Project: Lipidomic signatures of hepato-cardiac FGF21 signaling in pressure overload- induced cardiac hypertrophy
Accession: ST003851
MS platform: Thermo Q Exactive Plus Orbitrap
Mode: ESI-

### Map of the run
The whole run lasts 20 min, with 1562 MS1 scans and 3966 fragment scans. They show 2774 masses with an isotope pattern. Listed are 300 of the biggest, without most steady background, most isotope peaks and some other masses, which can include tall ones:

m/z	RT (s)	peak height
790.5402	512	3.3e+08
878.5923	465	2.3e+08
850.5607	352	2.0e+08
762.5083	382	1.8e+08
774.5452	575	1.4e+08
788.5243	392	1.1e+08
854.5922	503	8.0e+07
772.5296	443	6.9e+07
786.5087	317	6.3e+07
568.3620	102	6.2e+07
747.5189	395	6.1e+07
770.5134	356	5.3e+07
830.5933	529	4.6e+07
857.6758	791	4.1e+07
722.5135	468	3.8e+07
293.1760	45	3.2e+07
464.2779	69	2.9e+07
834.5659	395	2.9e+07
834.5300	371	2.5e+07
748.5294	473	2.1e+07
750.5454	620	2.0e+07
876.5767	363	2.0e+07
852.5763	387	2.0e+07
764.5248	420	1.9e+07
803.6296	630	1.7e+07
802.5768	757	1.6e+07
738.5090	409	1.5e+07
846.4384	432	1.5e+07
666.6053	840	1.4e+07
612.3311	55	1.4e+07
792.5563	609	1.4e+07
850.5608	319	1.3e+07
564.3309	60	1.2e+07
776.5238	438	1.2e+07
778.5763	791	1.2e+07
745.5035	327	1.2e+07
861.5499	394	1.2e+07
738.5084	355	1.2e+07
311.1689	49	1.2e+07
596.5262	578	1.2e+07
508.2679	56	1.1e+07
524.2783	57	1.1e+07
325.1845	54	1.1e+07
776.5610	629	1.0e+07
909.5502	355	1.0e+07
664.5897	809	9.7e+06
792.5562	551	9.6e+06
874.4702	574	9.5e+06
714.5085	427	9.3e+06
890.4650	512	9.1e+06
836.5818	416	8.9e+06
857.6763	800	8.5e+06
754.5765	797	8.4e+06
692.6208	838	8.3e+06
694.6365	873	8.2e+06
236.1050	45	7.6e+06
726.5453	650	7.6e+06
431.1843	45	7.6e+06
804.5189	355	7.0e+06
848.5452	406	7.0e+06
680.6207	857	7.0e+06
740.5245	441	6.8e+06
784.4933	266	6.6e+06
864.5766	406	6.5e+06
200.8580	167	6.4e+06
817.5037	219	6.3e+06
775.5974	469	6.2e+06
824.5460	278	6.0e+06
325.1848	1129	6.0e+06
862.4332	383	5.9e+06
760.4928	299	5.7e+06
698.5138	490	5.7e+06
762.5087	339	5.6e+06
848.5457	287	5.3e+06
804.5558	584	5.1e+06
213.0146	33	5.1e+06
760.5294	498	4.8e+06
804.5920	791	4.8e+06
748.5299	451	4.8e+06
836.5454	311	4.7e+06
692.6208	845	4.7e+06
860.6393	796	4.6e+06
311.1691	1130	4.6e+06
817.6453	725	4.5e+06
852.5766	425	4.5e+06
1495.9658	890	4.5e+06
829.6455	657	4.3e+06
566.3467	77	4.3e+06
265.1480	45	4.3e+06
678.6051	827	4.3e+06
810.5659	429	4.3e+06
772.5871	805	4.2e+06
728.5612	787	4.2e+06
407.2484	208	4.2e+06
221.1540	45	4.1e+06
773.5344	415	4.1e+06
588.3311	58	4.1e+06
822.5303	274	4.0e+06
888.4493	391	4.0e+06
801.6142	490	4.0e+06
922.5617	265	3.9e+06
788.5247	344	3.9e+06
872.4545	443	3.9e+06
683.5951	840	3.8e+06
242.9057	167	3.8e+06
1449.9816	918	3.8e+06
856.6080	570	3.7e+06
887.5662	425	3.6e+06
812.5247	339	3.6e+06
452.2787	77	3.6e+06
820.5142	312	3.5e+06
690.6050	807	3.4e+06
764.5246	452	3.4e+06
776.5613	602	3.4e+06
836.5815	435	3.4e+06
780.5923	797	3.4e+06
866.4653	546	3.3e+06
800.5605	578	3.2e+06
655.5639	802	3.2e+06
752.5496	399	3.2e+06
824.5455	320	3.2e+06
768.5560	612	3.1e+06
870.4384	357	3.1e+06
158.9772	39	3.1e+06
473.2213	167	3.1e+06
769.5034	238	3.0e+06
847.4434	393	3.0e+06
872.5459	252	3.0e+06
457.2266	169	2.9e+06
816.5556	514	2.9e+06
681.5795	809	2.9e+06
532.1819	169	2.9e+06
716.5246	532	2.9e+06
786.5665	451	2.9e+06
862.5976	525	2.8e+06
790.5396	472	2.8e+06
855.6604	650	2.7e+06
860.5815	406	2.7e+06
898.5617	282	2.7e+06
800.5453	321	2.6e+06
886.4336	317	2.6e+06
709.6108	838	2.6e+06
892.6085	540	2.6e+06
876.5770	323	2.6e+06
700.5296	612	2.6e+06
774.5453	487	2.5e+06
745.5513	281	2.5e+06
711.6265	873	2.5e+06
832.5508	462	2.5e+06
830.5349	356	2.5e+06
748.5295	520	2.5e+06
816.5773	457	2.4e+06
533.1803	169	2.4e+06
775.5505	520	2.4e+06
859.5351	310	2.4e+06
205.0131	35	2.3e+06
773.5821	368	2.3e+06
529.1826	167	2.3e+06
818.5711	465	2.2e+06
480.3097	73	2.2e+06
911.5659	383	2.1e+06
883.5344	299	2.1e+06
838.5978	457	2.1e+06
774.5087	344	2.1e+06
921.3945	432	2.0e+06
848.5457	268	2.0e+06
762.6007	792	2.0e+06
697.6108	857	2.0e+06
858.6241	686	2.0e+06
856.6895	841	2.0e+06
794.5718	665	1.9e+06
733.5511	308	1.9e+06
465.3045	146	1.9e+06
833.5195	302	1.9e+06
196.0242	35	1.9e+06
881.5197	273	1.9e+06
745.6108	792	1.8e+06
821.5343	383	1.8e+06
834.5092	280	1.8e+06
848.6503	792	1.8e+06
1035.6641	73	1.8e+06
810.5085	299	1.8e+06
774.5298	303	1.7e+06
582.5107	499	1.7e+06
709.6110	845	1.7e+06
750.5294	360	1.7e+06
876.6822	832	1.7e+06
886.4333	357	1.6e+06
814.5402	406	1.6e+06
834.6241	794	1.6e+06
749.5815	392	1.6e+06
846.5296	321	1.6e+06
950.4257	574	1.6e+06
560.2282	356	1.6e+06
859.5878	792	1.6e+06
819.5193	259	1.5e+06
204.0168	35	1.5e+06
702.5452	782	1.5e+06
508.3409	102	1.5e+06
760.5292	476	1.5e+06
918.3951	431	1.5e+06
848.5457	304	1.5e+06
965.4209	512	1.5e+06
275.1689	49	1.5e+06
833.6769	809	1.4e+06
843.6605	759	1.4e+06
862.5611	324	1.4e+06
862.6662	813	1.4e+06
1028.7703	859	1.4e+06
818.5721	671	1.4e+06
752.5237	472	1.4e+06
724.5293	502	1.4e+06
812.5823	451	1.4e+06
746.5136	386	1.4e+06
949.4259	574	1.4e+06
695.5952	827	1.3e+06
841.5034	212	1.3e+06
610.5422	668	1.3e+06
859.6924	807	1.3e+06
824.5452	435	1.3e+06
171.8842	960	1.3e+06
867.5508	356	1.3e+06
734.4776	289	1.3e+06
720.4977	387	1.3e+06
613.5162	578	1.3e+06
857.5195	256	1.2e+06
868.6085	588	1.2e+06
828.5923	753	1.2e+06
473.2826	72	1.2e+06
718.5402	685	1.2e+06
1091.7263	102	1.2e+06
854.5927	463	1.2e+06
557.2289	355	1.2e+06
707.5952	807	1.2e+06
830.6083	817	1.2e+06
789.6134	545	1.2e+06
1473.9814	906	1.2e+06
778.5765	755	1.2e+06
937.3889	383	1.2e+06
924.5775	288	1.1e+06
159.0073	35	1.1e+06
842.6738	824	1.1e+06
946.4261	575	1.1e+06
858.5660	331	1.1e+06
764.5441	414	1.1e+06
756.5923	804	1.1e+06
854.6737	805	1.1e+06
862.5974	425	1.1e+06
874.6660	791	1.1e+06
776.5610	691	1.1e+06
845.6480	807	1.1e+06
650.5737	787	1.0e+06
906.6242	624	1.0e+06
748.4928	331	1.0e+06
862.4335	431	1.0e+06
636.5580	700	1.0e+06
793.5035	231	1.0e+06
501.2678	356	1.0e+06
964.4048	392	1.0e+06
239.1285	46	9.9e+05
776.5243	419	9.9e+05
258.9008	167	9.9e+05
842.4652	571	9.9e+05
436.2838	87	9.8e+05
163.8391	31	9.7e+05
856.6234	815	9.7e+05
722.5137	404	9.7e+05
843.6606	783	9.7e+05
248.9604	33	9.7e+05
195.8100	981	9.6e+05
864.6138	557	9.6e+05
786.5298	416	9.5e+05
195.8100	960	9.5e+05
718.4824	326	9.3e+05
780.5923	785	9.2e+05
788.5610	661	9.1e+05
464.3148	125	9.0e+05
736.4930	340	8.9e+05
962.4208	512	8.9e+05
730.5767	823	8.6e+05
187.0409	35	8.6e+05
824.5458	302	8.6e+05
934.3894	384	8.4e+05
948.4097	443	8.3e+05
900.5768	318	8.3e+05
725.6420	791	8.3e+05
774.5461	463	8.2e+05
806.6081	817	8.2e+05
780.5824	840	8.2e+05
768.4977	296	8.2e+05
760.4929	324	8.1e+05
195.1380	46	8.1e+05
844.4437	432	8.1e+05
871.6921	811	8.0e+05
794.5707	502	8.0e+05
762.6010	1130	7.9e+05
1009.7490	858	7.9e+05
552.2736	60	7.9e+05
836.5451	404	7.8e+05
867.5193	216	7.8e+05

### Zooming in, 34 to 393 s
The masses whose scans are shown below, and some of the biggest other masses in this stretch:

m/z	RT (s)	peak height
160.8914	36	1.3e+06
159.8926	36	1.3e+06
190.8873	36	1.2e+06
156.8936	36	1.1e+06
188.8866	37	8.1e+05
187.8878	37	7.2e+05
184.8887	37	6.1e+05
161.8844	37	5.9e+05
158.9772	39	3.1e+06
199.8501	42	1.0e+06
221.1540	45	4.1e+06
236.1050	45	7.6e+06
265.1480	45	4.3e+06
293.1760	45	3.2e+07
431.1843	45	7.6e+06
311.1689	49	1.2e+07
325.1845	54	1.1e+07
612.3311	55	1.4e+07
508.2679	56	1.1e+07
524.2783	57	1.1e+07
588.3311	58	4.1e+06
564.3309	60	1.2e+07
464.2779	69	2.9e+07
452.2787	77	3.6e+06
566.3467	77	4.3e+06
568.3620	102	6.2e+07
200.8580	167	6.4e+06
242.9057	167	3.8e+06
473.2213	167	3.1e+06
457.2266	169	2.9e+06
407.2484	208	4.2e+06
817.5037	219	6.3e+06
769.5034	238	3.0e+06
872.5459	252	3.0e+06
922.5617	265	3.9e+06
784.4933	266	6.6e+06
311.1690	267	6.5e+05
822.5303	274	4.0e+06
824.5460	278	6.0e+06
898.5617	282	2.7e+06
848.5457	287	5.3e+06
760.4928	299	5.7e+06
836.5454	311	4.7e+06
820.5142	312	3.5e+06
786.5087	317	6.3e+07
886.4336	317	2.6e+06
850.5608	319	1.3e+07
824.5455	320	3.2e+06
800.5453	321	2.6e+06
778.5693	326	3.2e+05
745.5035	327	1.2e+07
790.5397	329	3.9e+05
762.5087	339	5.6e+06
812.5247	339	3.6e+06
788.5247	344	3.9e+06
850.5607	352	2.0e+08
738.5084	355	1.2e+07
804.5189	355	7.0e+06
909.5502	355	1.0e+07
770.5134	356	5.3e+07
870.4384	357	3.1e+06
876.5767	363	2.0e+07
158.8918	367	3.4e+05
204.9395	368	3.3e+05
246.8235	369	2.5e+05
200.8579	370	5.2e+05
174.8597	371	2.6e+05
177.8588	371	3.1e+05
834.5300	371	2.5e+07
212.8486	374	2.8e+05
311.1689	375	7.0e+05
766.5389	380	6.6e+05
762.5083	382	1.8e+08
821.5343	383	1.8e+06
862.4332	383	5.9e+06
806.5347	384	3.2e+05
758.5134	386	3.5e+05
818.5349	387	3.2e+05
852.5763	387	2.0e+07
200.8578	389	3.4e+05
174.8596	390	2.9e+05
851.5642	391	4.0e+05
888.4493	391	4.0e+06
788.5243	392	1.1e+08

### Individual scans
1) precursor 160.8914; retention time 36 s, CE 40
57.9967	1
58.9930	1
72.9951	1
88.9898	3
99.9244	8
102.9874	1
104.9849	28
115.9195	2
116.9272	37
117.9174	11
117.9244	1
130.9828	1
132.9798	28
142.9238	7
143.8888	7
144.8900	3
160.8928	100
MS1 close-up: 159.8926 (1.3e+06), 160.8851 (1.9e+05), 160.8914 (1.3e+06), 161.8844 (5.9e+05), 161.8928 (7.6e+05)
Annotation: Reads as inorganic or metal-containing ion.

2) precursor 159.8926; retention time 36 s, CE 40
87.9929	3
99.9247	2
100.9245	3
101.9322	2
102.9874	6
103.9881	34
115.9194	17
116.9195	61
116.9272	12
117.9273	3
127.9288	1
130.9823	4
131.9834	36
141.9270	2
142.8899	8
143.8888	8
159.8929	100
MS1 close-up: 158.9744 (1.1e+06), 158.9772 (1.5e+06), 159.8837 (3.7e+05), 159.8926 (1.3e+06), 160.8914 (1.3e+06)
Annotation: Reads as inorganic or metal-containing ion.

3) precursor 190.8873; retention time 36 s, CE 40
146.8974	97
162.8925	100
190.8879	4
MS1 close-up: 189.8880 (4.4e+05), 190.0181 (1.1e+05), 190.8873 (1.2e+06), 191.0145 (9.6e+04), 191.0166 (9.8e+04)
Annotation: Reads as inorganic or metal-containing ion.

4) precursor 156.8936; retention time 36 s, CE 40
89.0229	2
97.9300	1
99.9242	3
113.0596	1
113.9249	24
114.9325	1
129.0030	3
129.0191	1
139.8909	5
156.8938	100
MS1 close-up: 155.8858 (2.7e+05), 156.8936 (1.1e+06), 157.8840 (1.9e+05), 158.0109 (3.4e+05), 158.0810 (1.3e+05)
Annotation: Reads as inorganic or metal-containing ion.

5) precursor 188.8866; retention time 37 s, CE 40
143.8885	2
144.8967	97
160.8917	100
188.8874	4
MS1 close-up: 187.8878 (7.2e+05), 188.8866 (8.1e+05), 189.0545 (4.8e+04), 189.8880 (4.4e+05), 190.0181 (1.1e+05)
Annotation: Reads as inorganic or metal-containing ion.

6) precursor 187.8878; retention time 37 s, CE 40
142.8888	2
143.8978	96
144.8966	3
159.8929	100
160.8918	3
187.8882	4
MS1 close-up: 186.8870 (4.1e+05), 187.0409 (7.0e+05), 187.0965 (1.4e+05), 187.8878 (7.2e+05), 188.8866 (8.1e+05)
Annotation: Reads as inorganic or metal-containing ion.

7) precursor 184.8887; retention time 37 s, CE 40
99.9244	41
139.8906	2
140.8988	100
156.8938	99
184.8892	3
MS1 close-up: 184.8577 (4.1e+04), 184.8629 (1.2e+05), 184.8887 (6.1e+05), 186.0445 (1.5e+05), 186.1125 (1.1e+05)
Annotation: Reads as inorganic or metal-containing ion.

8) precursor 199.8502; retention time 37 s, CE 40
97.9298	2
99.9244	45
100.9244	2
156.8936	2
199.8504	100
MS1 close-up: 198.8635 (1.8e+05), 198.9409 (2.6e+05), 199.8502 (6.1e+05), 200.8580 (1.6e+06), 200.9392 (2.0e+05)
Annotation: Reads as inorganic or metal-containing ion.

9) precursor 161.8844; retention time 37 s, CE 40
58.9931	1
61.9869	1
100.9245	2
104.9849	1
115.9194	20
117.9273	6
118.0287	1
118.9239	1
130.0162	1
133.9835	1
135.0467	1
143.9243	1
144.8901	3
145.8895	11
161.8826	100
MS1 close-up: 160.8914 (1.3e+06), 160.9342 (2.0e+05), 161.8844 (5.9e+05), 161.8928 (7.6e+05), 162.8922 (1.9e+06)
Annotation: Reads as inorganic or metal-containing ion. The spectrum may be mixed.

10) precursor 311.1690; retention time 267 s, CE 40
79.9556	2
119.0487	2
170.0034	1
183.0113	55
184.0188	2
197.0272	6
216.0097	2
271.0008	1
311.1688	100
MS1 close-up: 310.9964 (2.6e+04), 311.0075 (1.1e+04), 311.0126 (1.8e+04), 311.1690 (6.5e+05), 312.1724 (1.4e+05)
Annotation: Ion formula probably C17H27O3S-. This spectrum alone may not be enough to confirm it.
Ranked candidates for C17H28O3S [M-H]-: 9% 4-undecan-3-ylbenzenesulfonic acid, CCCCCCCCC(CC)c1ccc(S(=O)(=O)O)cc1 | 8% 4-undecan-6-ylbenzenesulfonic acid, CCCCCC(CCCCC)c1ccc(S(=O)(=O)O)cc1 | 5% C11-LAS, CCCCCCC(CCCC)c1ccc(S(=O)(=O)O)cc1 | 5% 4-undecan-2-ylbenzenesulfonic acid, CCCCCCCCCC(C)c1ccc(S(=O)(=O)O)cc1 | 73% other
Peak formulas, by exact mass: 183.0113: C8H7O3S- | 197.0272: C9H9O3S- | 311.1688: precursor

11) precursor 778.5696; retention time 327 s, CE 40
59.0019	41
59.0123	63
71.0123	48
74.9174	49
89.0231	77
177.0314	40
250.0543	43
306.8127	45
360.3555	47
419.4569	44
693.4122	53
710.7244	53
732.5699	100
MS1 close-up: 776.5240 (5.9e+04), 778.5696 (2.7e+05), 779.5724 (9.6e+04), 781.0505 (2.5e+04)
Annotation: Ion formula probably C41H80NO12-. A better scan would help confirm this. Much of the strong signal is not assigned to this ion.

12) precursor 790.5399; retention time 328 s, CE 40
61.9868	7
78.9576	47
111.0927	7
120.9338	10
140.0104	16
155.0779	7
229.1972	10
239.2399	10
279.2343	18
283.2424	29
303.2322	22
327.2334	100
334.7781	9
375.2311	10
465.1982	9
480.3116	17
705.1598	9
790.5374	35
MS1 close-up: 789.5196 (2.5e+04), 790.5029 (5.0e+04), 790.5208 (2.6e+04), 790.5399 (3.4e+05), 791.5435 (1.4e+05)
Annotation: Ion C45H77NO8P-, likely [M-H]- of C45H78NO8P; structure open. Likely class: Glycerophospholipids.
Peak formulas, by exact mass: 140.0104: C6H4O4-• | 283.2424: C21H31- | 303.2322: C20H31O2- | 327.2334: C22H31O2- | 375.2311: C19H36O5P- | 480.3116: C30H42NO4- | 790.5374: precursor

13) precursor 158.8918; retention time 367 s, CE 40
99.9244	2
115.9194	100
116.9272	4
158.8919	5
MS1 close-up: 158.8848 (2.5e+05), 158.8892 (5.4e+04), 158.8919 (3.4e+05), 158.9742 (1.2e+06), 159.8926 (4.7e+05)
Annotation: Reads as inorganic or metal-containing ion. The spectrum may be mixed.

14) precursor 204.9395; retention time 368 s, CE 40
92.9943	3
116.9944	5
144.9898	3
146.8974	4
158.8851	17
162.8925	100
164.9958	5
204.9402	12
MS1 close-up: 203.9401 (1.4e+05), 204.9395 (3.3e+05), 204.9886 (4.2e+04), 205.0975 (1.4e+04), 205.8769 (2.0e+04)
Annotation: Reads as inorganic or metal-containing ion.

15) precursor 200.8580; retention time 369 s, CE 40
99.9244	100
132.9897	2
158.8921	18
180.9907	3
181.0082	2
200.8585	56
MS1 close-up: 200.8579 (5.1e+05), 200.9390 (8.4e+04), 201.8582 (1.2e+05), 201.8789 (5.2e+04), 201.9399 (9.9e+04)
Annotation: Reads as inorganic or metal-containing ion.

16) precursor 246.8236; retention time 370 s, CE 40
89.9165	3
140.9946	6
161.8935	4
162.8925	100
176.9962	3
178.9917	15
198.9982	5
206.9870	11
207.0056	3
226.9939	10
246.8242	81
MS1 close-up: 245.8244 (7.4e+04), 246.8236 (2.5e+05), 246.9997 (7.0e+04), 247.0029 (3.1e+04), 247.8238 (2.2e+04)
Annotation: Reads as inorganic or metal-containing ion.

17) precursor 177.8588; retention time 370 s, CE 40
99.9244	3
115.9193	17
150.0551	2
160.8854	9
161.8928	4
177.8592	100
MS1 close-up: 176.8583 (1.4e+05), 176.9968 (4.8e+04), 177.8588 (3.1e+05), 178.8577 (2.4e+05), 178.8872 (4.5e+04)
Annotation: Reads as inorganic or metal-containing ion.

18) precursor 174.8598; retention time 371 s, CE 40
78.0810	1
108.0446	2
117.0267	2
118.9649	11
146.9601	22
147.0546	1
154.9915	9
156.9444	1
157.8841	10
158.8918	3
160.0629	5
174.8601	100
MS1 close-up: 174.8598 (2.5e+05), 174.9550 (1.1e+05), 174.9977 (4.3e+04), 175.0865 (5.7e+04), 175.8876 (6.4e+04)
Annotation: Reads as inorganic or metal-containing ion.

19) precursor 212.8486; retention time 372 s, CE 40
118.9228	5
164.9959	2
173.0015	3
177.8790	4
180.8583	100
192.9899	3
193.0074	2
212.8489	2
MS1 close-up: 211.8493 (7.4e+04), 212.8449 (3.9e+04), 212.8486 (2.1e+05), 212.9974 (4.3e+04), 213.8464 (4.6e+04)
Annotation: Reads as inorganic or metal-containing ion.

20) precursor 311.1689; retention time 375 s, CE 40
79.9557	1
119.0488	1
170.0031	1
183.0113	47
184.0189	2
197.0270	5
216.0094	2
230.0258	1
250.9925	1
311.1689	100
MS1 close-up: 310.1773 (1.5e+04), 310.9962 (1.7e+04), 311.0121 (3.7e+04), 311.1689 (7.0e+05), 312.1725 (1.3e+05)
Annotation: Ion formula probably C17H27O3S-. This spectrum alone may not be enough to confirm it.
Ranked candidates for C17H28O3S [M-H]-: 9% 4-undecan-3-ylbenzenesulfonic acid, CCCCCCCCC(CC)c1ccc(S(=O)(=O)O)cc1 | 8% 4-undecan-6-ylbenzenesulfonic acid, CCCCCC(CCCCC)c1ccc(S(=O)(=O)O)cc1 | 5% C11-LAS, CCCCCCC(CCCC)c1ccc(S(=O)(=O)O)cc1 | 5% 4-undecan-2-ylbenzenesulfonic acid, CCCCCCCCCC(C)c1ccc(S(=O)(=O)O)cc1 | 73% other
Peak formulas, by exact mass: 183.0113: C8H7O3S- | 197.0270: C9H9O3S- | 311.1689: precursor

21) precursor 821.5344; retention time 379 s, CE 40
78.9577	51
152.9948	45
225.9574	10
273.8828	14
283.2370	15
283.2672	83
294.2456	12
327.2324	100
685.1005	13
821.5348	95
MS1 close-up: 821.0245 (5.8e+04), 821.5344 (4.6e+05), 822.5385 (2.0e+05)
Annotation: Ion formula C46H78O10P-; adduct and structure open. A better scan would help confirm this.

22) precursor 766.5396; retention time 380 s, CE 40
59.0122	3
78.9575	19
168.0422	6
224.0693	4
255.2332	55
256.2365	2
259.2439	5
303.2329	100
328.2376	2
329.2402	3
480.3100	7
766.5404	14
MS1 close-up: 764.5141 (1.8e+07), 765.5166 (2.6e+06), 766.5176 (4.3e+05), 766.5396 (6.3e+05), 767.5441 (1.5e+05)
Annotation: Ion C43H77NO8P-, likely [M-H]- of C43H78NO8P; structure open.
Ranked candidates for C43H78NO8P [M-H]-: 17% CCCCCC=CCC=CCC=CCC=CCCCC(=O)OC(COC(=O)CCCCCCCCCCCCCCC)COP(=O)(O)OCCN(C)C | 6% CCC=CCC=CCC=CCC=CCCCCCCC(=O)OCC(COP(=O)(O)OCCN(C)C)OC(=O)CCCCCCCCCCCCCCC | 77% other
Peak formulas, by exact mass: 168.0422: C4H11NO4P- | 255.2332: C16H31O2- | 303.2329: C20H31O2- | 480.3100: C23H47NO7P- | 766.5404: precursor

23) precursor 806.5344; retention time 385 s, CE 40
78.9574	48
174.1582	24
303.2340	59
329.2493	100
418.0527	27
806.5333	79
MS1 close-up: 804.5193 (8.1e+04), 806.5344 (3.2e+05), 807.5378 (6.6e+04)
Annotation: Tentatively the lipid PS O-39:6 (C45H78NO9P, [M-H]-).

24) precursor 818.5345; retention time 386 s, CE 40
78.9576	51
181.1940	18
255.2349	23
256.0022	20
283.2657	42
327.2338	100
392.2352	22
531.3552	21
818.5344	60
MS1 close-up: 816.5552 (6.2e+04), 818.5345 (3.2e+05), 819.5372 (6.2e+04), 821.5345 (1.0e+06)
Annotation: Probably PE O-40:8, C45H76NO7P, as [M+HCOO]-. Another ion of the same compound would help confirm this.
Peak formulas, by exact mass: 256.0022: C9H7NO6P- | 392.2352: C22H35NO3P- | 818.5344: precursor

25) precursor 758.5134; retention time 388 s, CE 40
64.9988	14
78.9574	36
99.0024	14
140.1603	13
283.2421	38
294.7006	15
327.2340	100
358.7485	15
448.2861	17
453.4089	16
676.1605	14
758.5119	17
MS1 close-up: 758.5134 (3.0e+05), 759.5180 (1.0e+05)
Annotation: Ion formula probably C44H73NO7P-. Another ion of the same compound would help confirm this.

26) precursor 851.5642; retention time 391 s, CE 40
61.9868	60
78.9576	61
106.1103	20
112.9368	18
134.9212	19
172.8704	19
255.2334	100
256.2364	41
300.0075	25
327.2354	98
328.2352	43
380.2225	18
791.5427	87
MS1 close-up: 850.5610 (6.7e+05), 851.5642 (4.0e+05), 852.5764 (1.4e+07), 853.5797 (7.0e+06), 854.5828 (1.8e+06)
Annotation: Ion formula C47H81NO10P-; adduct and structure open. What was isolated is the M+1 isotope of that ion.

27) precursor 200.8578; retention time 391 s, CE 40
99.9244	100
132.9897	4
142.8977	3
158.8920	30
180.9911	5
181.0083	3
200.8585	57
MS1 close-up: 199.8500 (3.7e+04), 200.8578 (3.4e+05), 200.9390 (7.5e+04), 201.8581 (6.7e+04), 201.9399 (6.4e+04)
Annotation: Reads as inorganic or metal-containing ion.

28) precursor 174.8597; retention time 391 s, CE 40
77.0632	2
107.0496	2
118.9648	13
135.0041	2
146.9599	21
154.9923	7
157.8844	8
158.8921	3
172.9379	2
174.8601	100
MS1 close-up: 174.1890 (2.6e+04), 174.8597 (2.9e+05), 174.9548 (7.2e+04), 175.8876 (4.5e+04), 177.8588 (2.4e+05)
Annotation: Reads as inorganic or metal-containing ion.

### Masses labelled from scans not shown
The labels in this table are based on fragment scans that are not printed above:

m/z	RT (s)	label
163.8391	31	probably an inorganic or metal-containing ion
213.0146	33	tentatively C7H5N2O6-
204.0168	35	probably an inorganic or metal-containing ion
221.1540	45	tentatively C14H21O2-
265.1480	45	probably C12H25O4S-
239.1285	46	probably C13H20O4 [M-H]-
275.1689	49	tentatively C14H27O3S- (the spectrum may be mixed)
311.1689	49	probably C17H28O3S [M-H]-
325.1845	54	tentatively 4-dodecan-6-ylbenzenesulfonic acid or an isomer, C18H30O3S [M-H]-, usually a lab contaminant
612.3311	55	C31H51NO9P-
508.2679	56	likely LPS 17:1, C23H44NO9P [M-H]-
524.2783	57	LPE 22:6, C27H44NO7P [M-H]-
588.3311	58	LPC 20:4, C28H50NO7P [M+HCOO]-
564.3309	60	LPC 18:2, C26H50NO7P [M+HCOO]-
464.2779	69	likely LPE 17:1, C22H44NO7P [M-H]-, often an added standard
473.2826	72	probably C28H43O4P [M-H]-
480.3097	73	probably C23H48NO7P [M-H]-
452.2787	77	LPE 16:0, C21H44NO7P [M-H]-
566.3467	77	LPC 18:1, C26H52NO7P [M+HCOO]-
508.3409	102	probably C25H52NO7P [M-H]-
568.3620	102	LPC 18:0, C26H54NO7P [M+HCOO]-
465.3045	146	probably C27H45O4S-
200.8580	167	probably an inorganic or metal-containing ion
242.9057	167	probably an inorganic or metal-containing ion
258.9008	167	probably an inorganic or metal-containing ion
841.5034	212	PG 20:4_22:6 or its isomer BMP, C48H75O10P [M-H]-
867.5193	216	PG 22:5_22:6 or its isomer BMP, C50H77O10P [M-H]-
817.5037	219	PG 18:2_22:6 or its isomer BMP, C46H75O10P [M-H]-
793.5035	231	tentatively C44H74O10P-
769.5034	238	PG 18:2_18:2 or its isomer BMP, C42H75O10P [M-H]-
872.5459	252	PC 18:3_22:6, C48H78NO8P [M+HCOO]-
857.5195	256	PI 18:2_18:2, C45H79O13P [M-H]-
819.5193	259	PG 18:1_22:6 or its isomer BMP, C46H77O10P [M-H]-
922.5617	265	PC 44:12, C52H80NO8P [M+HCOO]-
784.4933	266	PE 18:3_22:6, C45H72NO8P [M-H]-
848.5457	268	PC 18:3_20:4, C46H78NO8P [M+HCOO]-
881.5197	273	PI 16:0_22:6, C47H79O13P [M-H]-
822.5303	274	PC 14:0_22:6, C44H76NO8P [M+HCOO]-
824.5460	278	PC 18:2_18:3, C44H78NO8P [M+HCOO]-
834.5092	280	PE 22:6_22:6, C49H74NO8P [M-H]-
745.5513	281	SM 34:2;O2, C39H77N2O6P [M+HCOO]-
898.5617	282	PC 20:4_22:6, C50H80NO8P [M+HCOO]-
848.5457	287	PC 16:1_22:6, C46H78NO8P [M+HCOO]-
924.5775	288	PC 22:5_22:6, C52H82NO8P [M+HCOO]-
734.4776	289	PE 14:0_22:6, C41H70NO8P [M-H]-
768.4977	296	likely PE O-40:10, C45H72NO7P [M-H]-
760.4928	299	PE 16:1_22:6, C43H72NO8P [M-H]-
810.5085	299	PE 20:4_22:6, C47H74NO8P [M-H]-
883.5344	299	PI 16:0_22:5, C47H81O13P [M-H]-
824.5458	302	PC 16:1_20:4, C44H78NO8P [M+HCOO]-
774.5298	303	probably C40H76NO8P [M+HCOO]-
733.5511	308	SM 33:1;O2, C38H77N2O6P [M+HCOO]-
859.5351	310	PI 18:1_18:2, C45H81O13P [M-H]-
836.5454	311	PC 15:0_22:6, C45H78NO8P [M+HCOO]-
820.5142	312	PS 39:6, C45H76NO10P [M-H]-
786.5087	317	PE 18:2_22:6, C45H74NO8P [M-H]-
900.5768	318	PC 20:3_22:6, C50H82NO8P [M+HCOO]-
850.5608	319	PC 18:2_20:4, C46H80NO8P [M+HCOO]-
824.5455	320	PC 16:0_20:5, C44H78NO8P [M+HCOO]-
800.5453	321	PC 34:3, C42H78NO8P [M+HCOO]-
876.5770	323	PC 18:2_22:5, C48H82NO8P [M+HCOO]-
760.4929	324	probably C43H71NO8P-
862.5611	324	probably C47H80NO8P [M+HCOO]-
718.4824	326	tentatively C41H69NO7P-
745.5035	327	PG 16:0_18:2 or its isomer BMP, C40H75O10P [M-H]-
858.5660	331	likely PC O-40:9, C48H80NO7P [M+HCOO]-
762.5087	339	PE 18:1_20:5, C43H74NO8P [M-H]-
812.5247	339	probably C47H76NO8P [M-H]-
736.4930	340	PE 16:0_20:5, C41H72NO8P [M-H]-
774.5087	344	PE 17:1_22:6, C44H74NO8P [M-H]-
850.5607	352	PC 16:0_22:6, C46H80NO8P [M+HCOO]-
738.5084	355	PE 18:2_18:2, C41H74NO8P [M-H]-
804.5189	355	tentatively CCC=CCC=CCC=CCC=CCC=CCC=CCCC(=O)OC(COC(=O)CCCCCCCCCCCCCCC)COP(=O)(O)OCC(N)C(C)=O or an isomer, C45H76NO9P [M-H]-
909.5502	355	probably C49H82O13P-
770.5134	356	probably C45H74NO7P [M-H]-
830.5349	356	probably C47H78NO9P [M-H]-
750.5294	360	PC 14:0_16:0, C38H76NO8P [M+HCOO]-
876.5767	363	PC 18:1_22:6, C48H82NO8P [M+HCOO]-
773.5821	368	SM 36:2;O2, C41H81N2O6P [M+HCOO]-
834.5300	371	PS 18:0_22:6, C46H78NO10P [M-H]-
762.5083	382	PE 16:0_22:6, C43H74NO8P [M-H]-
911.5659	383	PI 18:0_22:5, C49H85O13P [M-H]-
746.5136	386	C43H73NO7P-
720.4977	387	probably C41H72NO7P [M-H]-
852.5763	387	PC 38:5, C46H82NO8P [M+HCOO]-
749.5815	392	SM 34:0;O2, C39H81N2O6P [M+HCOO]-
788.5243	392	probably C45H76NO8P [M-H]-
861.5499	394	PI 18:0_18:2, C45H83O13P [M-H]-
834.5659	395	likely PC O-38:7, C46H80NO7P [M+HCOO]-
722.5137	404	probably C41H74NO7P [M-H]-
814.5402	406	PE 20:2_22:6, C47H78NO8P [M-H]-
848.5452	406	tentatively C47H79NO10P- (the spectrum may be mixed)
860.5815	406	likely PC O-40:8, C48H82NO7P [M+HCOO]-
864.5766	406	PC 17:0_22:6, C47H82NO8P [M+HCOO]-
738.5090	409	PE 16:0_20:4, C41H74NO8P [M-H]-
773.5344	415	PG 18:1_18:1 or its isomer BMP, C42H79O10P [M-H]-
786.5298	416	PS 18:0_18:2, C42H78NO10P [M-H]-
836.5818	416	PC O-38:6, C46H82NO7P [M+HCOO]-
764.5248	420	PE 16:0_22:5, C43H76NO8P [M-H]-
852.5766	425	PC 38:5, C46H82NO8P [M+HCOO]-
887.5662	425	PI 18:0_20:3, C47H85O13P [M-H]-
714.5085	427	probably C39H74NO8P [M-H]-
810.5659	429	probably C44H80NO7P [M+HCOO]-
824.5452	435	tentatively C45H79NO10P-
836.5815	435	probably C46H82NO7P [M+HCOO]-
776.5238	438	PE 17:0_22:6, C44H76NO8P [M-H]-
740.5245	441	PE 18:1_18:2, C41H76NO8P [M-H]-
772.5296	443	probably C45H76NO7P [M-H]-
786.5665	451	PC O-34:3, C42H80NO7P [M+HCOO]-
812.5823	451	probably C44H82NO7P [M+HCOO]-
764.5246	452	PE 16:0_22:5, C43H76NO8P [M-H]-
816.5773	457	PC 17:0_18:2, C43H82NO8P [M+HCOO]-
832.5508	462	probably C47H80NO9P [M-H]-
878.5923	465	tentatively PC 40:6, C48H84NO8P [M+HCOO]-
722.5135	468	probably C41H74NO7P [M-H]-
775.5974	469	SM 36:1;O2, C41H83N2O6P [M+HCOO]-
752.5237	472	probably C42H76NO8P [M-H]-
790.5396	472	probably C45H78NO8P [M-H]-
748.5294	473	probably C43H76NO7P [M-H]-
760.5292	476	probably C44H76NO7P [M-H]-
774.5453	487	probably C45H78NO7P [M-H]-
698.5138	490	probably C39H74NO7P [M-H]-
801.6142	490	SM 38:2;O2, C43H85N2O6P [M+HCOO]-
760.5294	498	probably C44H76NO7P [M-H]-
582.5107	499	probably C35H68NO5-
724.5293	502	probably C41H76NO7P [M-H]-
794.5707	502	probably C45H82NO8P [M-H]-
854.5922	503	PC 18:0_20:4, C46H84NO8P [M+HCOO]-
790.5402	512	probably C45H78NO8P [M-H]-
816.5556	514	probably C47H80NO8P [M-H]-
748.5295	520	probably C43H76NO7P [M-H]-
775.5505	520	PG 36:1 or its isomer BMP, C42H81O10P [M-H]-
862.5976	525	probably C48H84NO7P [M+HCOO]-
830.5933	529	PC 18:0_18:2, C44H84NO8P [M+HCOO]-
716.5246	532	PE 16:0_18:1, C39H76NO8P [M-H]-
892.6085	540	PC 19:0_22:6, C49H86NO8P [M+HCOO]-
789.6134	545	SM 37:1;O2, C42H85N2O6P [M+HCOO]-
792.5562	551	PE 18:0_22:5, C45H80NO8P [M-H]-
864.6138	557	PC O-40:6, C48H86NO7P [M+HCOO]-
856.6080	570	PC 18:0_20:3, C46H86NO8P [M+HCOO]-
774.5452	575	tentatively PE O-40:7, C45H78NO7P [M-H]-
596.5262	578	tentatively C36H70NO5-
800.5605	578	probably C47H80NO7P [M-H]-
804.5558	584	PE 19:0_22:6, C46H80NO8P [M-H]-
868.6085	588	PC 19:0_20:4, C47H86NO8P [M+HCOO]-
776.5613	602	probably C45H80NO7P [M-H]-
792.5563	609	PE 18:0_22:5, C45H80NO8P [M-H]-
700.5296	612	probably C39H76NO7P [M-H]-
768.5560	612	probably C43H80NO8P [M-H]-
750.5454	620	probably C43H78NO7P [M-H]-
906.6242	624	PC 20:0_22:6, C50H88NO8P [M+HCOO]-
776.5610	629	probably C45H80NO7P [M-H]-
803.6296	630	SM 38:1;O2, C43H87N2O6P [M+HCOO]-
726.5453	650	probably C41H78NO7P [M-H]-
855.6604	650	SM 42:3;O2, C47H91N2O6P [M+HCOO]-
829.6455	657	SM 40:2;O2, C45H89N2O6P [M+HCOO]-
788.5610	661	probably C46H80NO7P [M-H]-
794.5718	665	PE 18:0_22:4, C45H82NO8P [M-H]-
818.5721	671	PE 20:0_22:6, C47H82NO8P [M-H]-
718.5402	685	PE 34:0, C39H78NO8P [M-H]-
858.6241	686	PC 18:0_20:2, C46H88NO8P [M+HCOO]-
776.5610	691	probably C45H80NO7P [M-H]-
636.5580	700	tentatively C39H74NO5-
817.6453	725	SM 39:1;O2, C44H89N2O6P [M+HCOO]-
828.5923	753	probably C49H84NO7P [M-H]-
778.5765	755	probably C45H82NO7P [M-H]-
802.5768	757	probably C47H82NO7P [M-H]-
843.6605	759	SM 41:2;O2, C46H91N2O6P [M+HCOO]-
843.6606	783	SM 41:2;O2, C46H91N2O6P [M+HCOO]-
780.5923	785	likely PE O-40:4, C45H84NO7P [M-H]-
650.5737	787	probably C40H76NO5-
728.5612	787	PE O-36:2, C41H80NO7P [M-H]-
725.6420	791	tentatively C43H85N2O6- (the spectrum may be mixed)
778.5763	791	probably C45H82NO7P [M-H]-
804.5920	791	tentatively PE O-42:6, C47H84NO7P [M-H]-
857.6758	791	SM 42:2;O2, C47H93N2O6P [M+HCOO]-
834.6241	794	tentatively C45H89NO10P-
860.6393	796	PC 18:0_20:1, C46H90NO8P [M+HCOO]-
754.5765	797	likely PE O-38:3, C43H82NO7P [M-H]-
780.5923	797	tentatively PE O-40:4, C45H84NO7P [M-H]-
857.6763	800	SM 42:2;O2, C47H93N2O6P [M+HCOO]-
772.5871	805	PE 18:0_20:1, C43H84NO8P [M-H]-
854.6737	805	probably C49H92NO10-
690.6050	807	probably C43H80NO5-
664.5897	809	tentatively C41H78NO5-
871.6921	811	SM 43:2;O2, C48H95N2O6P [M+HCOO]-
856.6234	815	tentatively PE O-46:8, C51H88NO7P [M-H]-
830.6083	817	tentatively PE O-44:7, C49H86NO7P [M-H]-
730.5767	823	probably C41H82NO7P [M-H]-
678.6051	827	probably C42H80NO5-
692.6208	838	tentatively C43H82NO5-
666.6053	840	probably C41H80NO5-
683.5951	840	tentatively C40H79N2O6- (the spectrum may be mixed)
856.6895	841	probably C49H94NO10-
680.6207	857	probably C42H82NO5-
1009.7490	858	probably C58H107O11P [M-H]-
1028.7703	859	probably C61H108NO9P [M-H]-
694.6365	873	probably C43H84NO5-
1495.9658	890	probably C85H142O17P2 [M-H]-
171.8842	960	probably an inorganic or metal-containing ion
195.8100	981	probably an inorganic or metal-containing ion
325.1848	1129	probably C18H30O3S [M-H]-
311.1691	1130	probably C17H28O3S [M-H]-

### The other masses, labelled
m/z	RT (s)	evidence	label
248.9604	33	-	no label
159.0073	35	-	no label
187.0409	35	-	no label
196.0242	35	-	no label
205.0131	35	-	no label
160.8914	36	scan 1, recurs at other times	probably an inorganic or metal-containing ion (perhaps background, or a peak's tail)
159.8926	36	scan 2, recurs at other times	probably an inorganic or metal-containing ion (perhaps background, or a peak's tail)
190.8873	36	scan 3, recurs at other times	probably an inorganic or metal-containing ion (perhaps background, or a peak's tail)
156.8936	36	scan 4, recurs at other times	probably an inorganic or metal-containing ion (perhaps background, or a peak's tail)
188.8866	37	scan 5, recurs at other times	probably an inorganic or metal-containing ion (perhaps background, or a peak's tail)
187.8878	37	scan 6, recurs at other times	probably an inorganic or metal-containing ion (perhaps background, or a peak's tail)
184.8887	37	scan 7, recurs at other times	probably an inorganic or metal-containing ion (perhaps background, or a peak's tail)
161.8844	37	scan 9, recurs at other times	probably an inorganic or metal-containing ion (perhaps background, or a peak's tail)
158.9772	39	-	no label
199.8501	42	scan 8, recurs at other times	probably an inorganic or metal-containing ion (perhaps background, or a peak's tail)
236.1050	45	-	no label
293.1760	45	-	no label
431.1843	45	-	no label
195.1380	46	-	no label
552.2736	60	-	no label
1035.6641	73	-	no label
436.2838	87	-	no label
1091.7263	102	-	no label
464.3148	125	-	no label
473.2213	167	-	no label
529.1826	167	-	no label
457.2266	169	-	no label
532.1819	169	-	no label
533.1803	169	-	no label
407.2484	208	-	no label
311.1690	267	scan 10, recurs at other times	tentatively C17H27O3S- (perhaps background, or a peak's tail)
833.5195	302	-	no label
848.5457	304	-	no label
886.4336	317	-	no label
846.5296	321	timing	probably [M-H+HCOONa]- of the molecule that gives 824.5455 (PC 16:0_20:5)
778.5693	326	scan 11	tentatively C41H80NO12- (the spectrum may be mixed)
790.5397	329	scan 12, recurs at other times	probably C45H78NO8P [M-H]- (perhaps background, or a peak's tail)
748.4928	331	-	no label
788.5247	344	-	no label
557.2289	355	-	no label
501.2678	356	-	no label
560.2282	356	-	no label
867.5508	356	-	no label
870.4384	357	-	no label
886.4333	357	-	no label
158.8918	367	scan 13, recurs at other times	probably an inorganic or metal-containing ion (perhaps background, or a peak's tail)
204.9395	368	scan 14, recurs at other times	probably an inorganic or metal-containing ion (perhaps background, or a peak's tail)
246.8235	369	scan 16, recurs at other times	probably an inorganic or metal-containing ion (perhaps background, or a peak's tail)
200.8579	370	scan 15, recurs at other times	probably an inorganic or metal-containing ion (perhaps background, or a peak's tail)
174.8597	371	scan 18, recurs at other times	probably an inorganic or metal-containing ion (perhaps background, or a peak's tail)
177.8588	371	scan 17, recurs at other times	probably an inorganic or metal-containing ion (perhaps background, or a peak's tail)
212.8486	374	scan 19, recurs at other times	probably an inorganic or metal-containing ion (perhaps background, or a peak's tail)
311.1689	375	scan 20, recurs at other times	tentatively C17H27O3S- (perhaps background, or a peak's tail)
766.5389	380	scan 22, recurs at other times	probably C43H78NO8P [M-H]- (perhaps background, or a peak's tail)
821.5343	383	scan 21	probably C46H78O10P-
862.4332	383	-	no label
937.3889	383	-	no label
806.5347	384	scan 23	tentatively PS O-39:6, C45H78NO9P [M-H]-
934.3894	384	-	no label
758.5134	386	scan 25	tentatively C44H73NO7P-
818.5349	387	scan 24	likely PE O-40:8, C45H76NO7P [M+HCOO]-
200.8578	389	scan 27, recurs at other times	probably an inorganic or metal-containing ion (perhaps background, or a peak's tail)
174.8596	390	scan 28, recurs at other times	probably an inorganic or metal-containing ion (perhaps background, or a peak's tail)
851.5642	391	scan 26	perhaps an isotope peak of C47H81NO10P-
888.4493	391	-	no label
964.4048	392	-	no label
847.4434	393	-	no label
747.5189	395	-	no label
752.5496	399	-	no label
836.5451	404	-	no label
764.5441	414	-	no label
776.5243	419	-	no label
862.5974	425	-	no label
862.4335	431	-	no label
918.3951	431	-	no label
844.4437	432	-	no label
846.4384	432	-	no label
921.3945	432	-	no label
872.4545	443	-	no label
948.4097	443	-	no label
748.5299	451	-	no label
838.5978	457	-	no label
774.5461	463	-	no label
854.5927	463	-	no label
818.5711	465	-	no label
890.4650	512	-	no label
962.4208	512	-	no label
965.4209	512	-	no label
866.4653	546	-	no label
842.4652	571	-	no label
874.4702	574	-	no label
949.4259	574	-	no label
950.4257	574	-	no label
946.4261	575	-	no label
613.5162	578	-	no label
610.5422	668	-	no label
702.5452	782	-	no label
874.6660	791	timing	probably [M+NO3]- of the molecule that gives 857.6758 (SM 42:2;O2)
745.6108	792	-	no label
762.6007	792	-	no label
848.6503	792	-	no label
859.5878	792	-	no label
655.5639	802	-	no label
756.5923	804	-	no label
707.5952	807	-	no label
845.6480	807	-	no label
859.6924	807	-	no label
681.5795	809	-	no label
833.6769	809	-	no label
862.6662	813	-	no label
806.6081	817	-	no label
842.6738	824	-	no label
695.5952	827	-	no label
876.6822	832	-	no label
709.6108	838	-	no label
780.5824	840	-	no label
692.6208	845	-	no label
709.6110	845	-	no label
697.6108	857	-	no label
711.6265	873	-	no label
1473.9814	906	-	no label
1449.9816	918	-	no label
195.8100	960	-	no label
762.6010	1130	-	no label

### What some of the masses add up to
- At 320 s, 2 masses probably come from one molecule, PC 16:0_20:5 (C44H78NO8P): 824.5455 [M+HCOO]- and 846.5296 [M-H+HCOONa]-.
- At 791 s, 2 masses probably come from one molecule, SM 42:2;O2 (C47H93N2O6P): 857.6758 [M+HCOO]- and 874.6660 [M+NO3]-.